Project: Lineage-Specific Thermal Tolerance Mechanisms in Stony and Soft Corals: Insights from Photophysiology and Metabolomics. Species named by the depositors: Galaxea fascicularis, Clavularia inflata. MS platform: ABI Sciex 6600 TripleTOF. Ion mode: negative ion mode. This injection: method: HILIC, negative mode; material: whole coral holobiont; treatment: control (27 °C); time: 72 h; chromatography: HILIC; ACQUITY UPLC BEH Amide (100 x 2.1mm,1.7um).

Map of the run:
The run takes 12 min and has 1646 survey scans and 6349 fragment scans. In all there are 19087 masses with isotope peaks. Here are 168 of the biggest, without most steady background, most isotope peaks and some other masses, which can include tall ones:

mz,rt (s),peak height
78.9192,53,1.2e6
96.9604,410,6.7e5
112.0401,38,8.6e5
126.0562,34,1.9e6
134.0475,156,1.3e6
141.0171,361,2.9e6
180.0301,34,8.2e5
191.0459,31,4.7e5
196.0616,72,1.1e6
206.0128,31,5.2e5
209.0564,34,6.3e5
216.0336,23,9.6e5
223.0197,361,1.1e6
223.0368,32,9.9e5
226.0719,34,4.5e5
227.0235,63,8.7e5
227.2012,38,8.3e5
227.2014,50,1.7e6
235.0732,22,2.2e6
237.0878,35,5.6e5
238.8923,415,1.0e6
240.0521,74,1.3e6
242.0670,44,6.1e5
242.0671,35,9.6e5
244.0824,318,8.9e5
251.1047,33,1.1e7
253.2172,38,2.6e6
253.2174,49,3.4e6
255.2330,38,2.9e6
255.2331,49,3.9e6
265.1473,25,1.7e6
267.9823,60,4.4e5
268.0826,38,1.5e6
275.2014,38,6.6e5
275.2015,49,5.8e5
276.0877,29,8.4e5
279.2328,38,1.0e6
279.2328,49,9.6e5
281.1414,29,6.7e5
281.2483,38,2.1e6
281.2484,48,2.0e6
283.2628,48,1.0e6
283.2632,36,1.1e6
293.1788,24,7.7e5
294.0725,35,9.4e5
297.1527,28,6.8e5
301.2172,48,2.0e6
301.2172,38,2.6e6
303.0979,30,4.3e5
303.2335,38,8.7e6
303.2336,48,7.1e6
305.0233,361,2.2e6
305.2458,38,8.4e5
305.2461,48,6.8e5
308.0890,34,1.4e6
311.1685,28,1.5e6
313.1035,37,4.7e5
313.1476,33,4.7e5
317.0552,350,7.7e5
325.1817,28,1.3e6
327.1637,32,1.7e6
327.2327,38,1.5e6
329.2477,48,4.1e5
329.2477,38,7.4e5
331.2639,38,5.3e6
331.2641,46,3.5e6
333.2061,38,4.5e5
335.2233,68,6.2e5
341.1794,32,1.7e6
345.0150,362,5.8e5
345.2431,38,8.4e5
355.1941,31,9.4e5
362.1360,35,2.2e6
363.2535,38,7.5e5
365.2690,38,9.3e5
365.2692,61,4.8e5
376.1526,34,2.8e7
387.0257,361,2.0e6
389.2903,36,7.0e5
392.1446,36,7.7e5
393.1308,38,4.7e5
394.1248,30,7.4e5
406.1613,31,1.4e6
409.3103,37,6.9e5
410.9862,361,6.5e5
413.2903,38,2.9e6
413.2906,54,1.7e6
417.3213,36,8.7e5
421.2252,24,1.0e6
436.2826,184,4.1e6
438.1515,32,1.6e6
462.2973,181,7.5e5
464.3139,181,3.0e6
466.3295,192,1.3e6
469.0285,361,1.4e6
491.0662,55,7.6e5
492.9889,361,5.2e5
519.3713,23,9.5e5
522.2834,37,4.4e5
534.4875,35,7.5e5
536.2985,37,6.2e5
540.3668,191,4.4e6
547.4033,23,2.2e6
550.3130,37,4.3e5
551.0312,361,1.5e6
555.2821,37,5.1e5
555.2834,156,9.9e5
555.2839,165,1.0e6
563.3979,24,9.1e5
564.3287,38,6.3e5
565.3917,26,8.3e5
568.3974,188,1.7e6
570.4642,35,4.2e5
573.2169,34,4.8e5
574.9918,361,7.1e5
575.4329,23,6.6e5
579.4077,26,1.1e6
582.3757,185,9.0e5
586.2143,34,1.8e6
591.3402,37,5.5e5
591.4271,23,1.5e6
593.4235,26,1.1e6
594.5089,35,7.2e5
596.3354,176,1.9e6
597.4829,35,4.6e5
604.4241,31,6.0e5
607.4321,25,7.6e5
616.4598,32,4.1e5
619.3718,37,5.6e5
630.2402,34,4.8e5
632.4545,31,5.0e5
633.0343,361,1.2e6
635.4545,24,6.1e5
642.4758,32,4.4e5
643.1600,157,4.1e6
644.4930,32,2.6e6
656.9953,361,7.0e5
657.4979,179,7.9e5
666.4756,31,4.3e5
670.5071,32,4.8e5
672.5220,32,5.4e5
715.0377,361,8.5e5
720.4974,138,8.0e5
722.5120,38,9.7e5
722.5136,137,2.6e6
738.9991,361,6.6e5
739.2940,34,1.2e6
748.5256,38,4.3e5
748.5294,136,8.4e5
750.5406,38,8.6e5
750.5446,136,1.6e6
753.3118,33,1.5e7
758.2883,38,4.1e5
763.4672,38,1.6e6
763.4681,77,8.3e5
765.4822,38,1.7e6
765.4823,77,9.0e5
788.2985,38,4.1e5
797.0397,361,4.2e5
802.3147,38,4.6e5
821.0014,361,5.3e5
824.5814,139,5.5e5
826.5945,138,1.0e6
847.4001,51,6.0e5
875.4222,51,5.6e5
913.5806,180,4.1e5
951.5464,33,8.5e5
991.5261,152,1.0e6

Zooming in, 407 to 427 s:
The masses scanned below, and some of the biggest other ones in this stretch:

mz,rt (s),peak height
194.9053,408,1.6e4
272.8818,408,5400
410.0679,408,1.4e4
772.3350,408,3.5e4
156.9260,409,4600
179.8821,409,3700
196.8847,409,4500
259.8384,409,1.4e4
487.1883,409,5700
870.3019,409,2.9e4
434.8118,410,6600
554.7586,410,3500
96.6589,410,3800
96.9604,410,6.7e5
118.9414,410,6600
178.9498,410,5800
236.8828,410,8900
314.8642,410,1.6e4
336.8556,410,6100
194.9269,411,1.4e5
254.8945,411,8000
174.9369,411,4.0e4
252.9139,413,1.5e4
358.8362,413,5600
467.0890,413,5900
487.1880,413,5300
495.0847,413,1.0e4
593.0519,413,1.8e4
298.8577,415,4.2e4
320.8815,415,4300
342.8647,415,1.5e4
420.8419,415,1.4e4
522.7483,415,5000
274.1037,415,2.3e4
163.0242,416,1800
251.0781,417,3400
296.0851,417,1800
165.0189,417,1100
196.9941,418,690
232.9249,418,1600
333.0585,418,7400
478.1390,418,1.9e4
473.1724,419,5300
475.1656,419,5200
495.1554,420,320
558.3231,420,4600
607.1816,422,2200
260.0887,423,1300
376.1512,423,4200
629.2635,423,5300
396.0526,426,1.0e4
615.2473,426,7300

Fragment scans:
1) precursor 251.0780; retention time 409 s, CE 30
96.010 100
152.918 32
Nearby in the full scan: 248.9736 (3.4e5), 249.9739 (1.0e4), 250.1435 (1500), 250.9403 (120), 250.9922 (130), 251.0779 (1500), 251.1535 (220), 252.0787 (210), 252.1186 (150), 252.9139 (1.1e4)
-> Ion C10H11N4O4-, likely [M-H]- of C10H12N4O4; structure open. This scan alone may not settle the call. (p = 0.77).
Peak formulas, by exact mass:
96.010 C4H2NO2-

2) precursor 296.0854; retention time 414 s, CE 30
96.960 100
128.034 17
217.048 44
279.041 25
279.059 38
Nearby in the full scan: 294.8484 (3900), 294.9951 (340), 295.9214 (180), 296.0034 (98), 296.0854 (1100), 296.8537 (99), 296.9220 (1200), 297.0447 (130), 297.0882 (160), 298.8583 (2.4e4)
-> Composition C10H15N3NaO6-; not identified further. This ion alone may not settle the call. Much of the strong signal is not assigned to this ion.

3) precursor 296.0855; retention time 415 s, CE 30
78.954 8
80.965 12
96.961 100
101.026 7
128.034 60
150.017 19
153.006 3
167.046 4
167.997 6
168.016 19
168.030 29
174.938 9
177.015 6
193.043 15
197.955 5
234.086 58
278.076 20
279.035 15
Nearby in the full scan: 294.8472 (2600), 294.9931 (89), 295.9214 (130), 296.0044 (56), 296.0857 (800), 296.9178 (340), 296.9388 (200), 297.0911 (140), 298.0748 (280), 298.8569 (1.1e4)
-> Composition C10H15N3NaO6-; not identified further. (p = 0.98). Class: Carboxylic acids and derivatives. This ion alone may not settle the call.
Peak formulas, by exact mass:
167.046 C7H7N2O3-
168.030 C7H6NO4-
177.015 C4H5N2O6-
193.043 C3H10N2NaO6-
234.086 C9H13N3NaO3-
278.076 C10H13N3NaO5-

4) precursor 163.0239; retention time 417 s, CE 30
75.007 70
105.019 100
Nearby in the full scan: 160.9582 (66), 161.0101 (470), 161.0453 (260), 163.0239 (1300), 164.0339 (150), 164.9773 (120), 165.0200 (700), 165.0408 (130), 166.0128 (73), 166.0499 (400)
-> Ion C5H7O6-, likely [M-H]- of C5H8O6; structure open. This scan alone may not settle the call. (p = 0.92).
Ranked candidates for C5H8O6 [M-H]-:
0.12 2-(carboxymethoxymethoxy)acetic acid, O=C(O)COCOCC(=O)O
0.03 2-(carboxymethoxy)-3-hydroxypropanoic acid, O=C(O)COC(CO)C(=O)O
0.03 3-(carboxymethoxy)-2-hydroxypropanoic acid, O=C(O)COCC(O)C(=O)O
0.82 other
Peak formulas, by exact mass:
75.007 C2H3O3-
105.019 C3H5O4-

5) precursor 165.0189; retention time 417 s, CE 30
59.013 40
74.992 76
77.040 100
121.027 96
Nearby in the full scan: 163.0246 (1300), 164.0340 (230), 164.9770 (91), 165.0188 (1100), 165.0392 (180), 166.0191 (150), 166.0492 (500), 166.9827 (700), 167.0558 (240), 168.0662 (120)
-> Composition C8H5O4-; not identified further.

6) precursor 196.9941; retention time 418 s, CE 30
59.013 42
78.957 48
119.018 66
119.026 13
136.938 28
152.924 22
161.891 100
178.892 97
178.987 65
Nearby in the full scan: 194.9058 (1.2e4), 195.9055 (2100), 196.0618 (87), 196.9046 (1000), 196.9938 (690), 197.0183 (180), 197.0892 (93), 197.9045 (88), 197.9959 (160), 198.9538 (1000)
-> Reads as inorganic or metal-containing ion. (p = 0.80) The spectrum may be mixed.

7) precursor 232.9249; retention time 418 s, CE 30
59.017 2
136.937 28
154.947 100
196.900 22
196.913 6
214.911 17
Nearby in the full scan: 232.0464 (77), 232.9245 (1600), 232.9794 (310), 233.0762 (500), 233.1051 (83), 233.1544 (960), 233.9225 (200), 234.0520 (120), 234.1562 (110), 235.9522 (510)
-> Reads as inorganic or metal-containing ion. (p = 0.80) The spectrum may be mixed.

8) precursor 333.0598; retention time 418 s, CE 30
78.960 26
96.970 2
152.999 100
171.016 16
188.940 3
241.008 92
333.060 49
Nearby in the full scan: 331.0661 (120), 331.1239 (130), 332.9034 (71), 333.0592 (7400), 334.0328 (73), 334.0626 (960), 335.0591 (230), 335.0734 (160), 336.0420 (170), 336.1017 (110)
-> Composition C9H18O11P-; not identified further. This scan alone may not settle the call. Much of the strong signal is not assigned to this ion.

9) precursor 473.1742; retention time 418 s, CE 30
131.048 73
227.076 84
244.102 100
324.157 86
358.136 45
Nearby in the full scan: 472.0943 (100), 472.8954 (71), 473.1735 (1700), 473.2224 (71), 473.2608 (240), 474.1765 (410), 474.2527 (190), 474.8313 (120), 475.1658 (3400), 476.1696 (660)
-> Ion C16H25N8O9-, likely [M-H]- of C16H26N8O9; structure open. This scan alone may not settle the call. (p = 0.91).
Ranked candidates for C16H26N8O9 [M-H]-:
0.07 NCC(=O)NCC(=O)NC(CC(N)=O)C(=O)NC(CC(N)=O)C(=O)NC(CC(N)=O)C(=O)O
0.05 NC(=O)CC(N)C(=O)NC(CC(N)=O)C(=O)NC(CC(N)=O)C(=O)NC(CC(N)=O)C(=O)O (in silico)
0.05 NC(=O)CC(N)C(=O)NCC(=O)NCC(=O)NC(CC(N)=O)C(=O)NC(CC(N)=O)C(=O)O
0.04 NCC(=O)NCC(=O)NCC(=O)NCC(=O)NCC(=O)NCC(=O)NCC(=O)NCC(=O)O
0.03 NCC(=O)NCC(=O)NCC(=O)NCC(=O)NC(CC(N)=O)C(=O)NC(CC(N)=O)C(=O)O
0.76 other

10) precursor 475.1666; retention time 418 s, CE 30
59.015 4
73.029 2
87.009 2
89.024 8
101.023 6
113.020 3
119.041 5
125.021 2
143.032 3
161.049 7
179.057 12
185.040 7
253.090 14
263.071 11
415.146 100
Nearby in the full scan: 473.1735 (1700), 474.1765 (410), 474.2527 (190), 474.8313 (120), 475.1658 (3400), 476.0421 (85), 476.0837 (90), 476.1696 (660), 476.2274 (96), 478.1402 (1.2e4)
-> Ion C17H31O15-, likely [M+CH3COO]- of C15H28O13; structure open. (p = 0.94).
Ranked candidates for C15H28O13 [M+CH3COO]-:
0.08 OCC1OC(OCC(O)COC2OC(CO)C(O)C(O)C2O)C(O)C(O)C1O
0.03 OCC(O)C(O)C1OC(CO)C(OC2OC(CO)C(O)C(O)C2O)C(O)C1O
0.89 other
Peak formulas, by exact mass:
59.015 C2H3O2-
89.024 C3H5O3-
101.023 C4H5O3-
179.057 C6H11O6-
253.090 C9H17O8-
415.146 C15H27O13-

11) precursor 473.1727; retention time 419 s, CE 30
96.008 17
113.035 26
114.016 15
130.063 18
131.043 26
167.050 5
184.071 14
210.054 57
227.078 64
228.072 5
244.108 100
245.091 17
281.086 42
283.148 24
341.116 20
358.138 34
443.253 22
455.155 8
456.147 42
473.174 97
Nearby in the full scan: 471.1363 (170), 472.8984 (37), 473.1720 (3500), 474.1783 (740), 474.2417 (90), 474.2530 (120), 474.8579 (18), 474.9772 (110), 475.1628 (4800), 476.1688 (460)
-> Ion C16H25N8O9-, likely [M-H]- of C16H26N8O9; structure open. This scan alone may not settle the call. (p = 0.91).
Ranked candidates for C16H26N8O9 [M-H]-:
0.07 NCC(=O)NCC(=O)NC(CC(N)=O)C(=O)NC(CC(N)=O)C(=O)NC(CC(N)=O)C(=O)O
0.05 NC(=O)CC(N)C(=O)NC(CC(N)=O)C(=O)NC(CC(N)=O)C(=O)NC(CC(N)=O)C(=O)O (in silico)
0.05 NC(=O)CC(N)C(=O)NCC(=O)NCC(=O)NC(CC(N)=O)C(=O)NC(CC(N)=O)C(=O)O
0.04 NCC(=O)NCC(=O)NCC(=O)NCC(=O)NCC(=O)NCC(=O)NCC(=O)NCC(=O)O
0.03 NCC(=O)NCC(=O)NCC(=O)NCC(=O)NC(CC(N)=O)C(=O)NC(CC(N)=O)C(=O)O
0.76 other
Peak formulas, by exact mass:
96.008 C4H2NO2-
113.035 C4H5N2O2-
130.063 C4H8N3O2-
244.108 C13H14N3O2-
358.138 C13H20N5O7-
456.147 C16H22N7O9-
473.174 C16H25N8O9- precursor

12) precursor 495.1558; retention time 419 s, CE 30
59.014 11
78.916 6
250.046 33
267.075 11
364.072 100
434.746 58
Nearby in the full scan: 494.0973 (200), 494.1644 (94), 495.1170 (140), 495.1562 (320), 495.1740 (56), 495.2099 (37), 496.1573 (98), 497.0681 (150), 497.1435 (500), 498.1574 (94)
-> Elutes with scan 9, and together they fit one molecule, C16H26N8O9, as [M-H]- there and [M+Na-2H]- here. So this ion is probably C16H24N8NaO9-.
Peak formulas, by exact mass:
59.014 C2H3O2-

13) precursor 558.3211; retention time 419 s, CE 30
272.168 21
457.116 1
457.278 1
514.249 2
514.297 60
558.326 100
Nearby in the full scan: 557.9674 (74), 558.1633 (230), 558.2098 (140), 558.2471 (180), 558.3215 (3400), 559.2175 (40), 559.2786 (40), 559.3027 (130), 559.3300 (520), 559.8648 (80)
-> Ranked ion formulas (unconfirmed): C28H49NO8P-, score 0.53; C35H44NO5-, score 0.23. The first would be C28H50NO8P as [M-H]-. Under C28H49NO8P-: fragments: 514.297 C26H45NO7P-, 272.168 C17H22NO2-. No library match.

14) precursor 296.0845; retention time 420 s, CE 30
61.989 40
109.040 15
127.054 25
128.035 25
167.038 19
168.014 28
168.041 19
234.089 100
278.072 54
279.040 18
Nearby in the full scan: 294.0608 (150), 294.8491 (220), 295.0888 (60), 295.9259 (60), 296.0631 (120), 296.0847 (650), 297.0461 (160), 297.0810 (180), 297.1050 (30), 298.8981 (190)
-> Composition C10H15N3NaO6-; not identified further. This ion alone may not settle the call.

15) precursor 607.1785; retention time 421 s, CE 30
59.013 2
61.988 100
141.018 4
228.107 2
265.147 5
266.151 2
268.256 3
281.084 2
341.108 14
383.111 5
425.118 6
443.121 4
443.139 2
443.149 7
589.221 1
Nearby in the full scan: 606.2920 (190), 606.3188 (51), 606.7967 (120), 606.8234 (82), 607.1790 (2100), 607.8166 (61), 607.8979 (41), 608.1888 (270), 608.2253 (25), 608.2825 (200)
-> Ranked ion formulas (unconfirmed): C27H31N2O14-, score 0.13. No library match.

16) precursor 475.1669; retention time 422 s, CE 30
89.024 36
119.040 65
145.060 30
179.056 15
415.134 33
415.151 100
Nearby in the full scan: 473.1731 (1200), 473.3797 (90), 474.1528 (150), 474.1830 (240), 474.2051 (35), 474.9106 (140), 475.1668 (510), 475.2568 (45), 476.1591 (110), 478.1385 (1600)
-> Ion formula probably C17H31O15-. This ion alone may not settle the call. Much of the strong signal is not assigned to this ion.

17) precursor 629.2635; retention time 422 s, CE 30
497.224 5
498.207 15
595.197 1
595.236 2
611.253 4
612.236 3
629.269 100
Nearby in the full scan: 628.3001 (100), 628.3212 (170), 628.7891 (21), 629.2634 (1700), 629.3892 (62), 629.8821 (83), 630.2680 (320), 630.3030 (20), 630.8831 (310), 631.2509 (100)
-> Precursor loses NH3 to 612.236, H2O to 611.253, C5H8O4 to 497.224. Ranked ion formulas (unconfirmed): C39H37N2O6-, score 0.37; C31H41N4O8S-, score 0.19. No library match.

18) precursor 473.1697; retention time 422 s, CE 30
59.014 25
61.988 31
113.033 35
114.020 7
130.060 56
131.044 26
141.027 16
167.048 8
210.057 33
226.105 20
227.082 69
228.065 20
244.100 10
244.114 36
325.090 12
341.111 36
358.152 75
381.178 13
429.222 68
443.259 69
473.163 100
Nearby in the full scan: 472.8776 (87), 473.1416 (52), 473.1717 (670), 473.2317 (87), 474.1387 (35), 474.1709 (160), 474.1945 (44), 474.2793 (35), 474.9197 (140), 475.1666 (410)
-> Low-mass fragments fit 114.020 C4H4NO3-, 59.014 C2H3O2-. No confident formula. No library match.

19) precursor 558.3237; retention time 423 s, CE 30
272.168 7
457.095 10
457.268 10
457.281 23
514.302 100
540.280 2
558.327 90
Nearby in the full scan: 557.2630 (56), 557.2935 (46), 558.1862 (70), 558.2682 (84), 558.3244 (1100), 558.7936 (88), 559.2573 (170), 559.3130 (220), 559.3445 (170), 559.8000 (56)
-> Ranked ion formulas (unconfirmed): C32H48NO5S-, score 0.12; C28H48NO10-, score 0.11; C28H49NO8P-, score 0.10. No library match.

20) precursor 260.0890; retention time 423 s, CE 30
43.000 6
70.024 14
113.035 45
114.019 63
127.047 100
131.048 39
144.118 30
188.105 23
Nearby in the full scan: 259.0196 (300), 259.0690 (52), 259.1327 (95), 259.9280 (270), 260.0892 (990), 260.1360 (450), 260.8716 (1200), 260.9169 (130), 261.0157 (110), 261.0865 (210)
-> Ion C9H14N3O6-, likely [M-H]- of C9H15N3O6; structure open. (p = 0.83). Class: Carboxylic acids and derivatives.
Ranked candidates for C9H15N3O6 [M-H]-:
0.34 aspartylglutamine, NC(=O)CCC(NC(=O)C(N)CC(=O)O)C(=O)O
0.17 glu-asn, NC(=O)CC(NC(=O)C(N)CCC(=O)O)C(=O)O
0.11 gamma-Glutamylasparagine, NC(=O)CC(NC(=O)CCC(N)C(=O)O)C(=O)O
0.38 other
Peak formulas, by exact mass:
113.035 C4H5N2O2-
114.019 C4H4NO3-
188.105 C7H14N3O3-

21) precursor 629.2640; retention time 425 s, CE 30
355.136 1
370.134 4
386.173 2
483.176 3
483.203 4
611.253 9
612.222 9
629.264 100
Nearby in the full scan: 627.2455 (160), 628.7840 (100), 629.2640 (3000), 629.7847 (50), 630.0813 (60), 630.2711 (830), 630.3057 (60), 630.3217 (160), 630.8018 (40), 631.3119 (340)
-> Precursor loses H2O to 611.253, C6H10O4 to 483.203. Ranked ion formulas (unconfirmed): C30H47O10P2-, score 0.69; C39H37N2O6-, score 0.19. The first would be C30H48O10P2 as [M-H]-. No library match.

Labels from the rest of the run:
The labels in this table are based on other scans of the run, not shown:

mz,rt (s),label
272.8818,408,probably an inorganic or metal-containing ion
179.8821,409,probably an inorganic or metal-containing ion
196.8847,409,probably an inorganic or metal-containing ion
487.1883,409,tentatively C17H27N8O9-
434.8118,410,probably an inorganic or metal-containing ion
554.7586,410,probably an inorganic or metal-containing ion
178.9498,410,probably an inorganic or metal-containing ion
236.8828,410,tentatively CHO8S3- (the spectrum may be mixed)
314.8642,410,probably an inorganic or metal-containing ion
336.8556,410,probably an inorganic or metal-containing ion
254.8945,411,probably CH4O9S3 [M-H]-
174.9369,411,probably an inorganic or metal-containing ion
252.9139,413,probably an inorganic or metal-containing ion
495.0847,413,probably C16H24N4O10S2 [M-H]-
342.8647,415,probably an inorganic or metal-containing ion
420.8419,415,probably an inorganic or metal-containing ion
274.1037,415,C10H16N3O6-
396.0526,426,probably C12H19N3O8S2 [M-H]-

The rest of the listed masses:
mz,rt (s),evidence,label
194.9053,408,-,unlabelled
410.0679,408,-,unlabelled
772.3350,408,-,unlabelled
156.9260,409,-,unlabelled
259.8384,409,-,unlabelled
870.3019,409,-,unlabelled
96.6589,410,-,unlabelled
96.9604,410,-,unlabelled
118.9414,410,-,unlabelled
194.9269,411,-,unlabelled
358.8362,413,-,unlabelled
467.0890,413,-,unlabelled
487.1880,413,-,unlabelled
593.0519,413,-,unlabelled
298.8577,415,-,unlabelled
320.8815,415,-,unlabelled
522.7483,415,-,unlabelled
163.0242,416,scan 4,probably C5H8O6 [M-H]-
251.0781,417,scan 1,probably C10H12N4O4 [M-H]-
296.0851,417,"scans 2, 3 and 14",probably C10H15N3NaO6- (the spectrum may be mixed)
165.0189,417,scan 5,probably C8H5O4-
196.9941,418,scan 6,probably an inorganic or metal-containing ion
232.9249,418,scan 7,probably an inorganic or metal-containing ion
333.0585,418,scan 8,probably C9H18O11P- (the spectrum may be mixed)
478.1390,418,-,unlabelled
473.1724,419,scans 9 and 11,probably C16H26N8O9 [M-H]-
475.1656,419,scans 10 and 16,probably C15H28O13 [M+CH3COO]-
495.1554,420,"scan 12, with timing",probably [M+Na-2H]- of the molecule that gives 473.1724 (C16H26N8O9)
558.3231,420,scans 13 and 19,unlabelled
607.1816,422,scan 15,unlabelled
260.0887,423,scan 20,probably C9H15N3O6 [M-H]-
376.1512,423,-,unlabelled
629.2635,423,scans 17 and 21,unlabelled
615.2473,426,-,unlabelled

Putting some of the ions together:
- At 419 s, 2 masses probably come from one molecule, C16H26N8O9: 473.1724 [M-H]- and 495.1554 [M+Na-2H]-.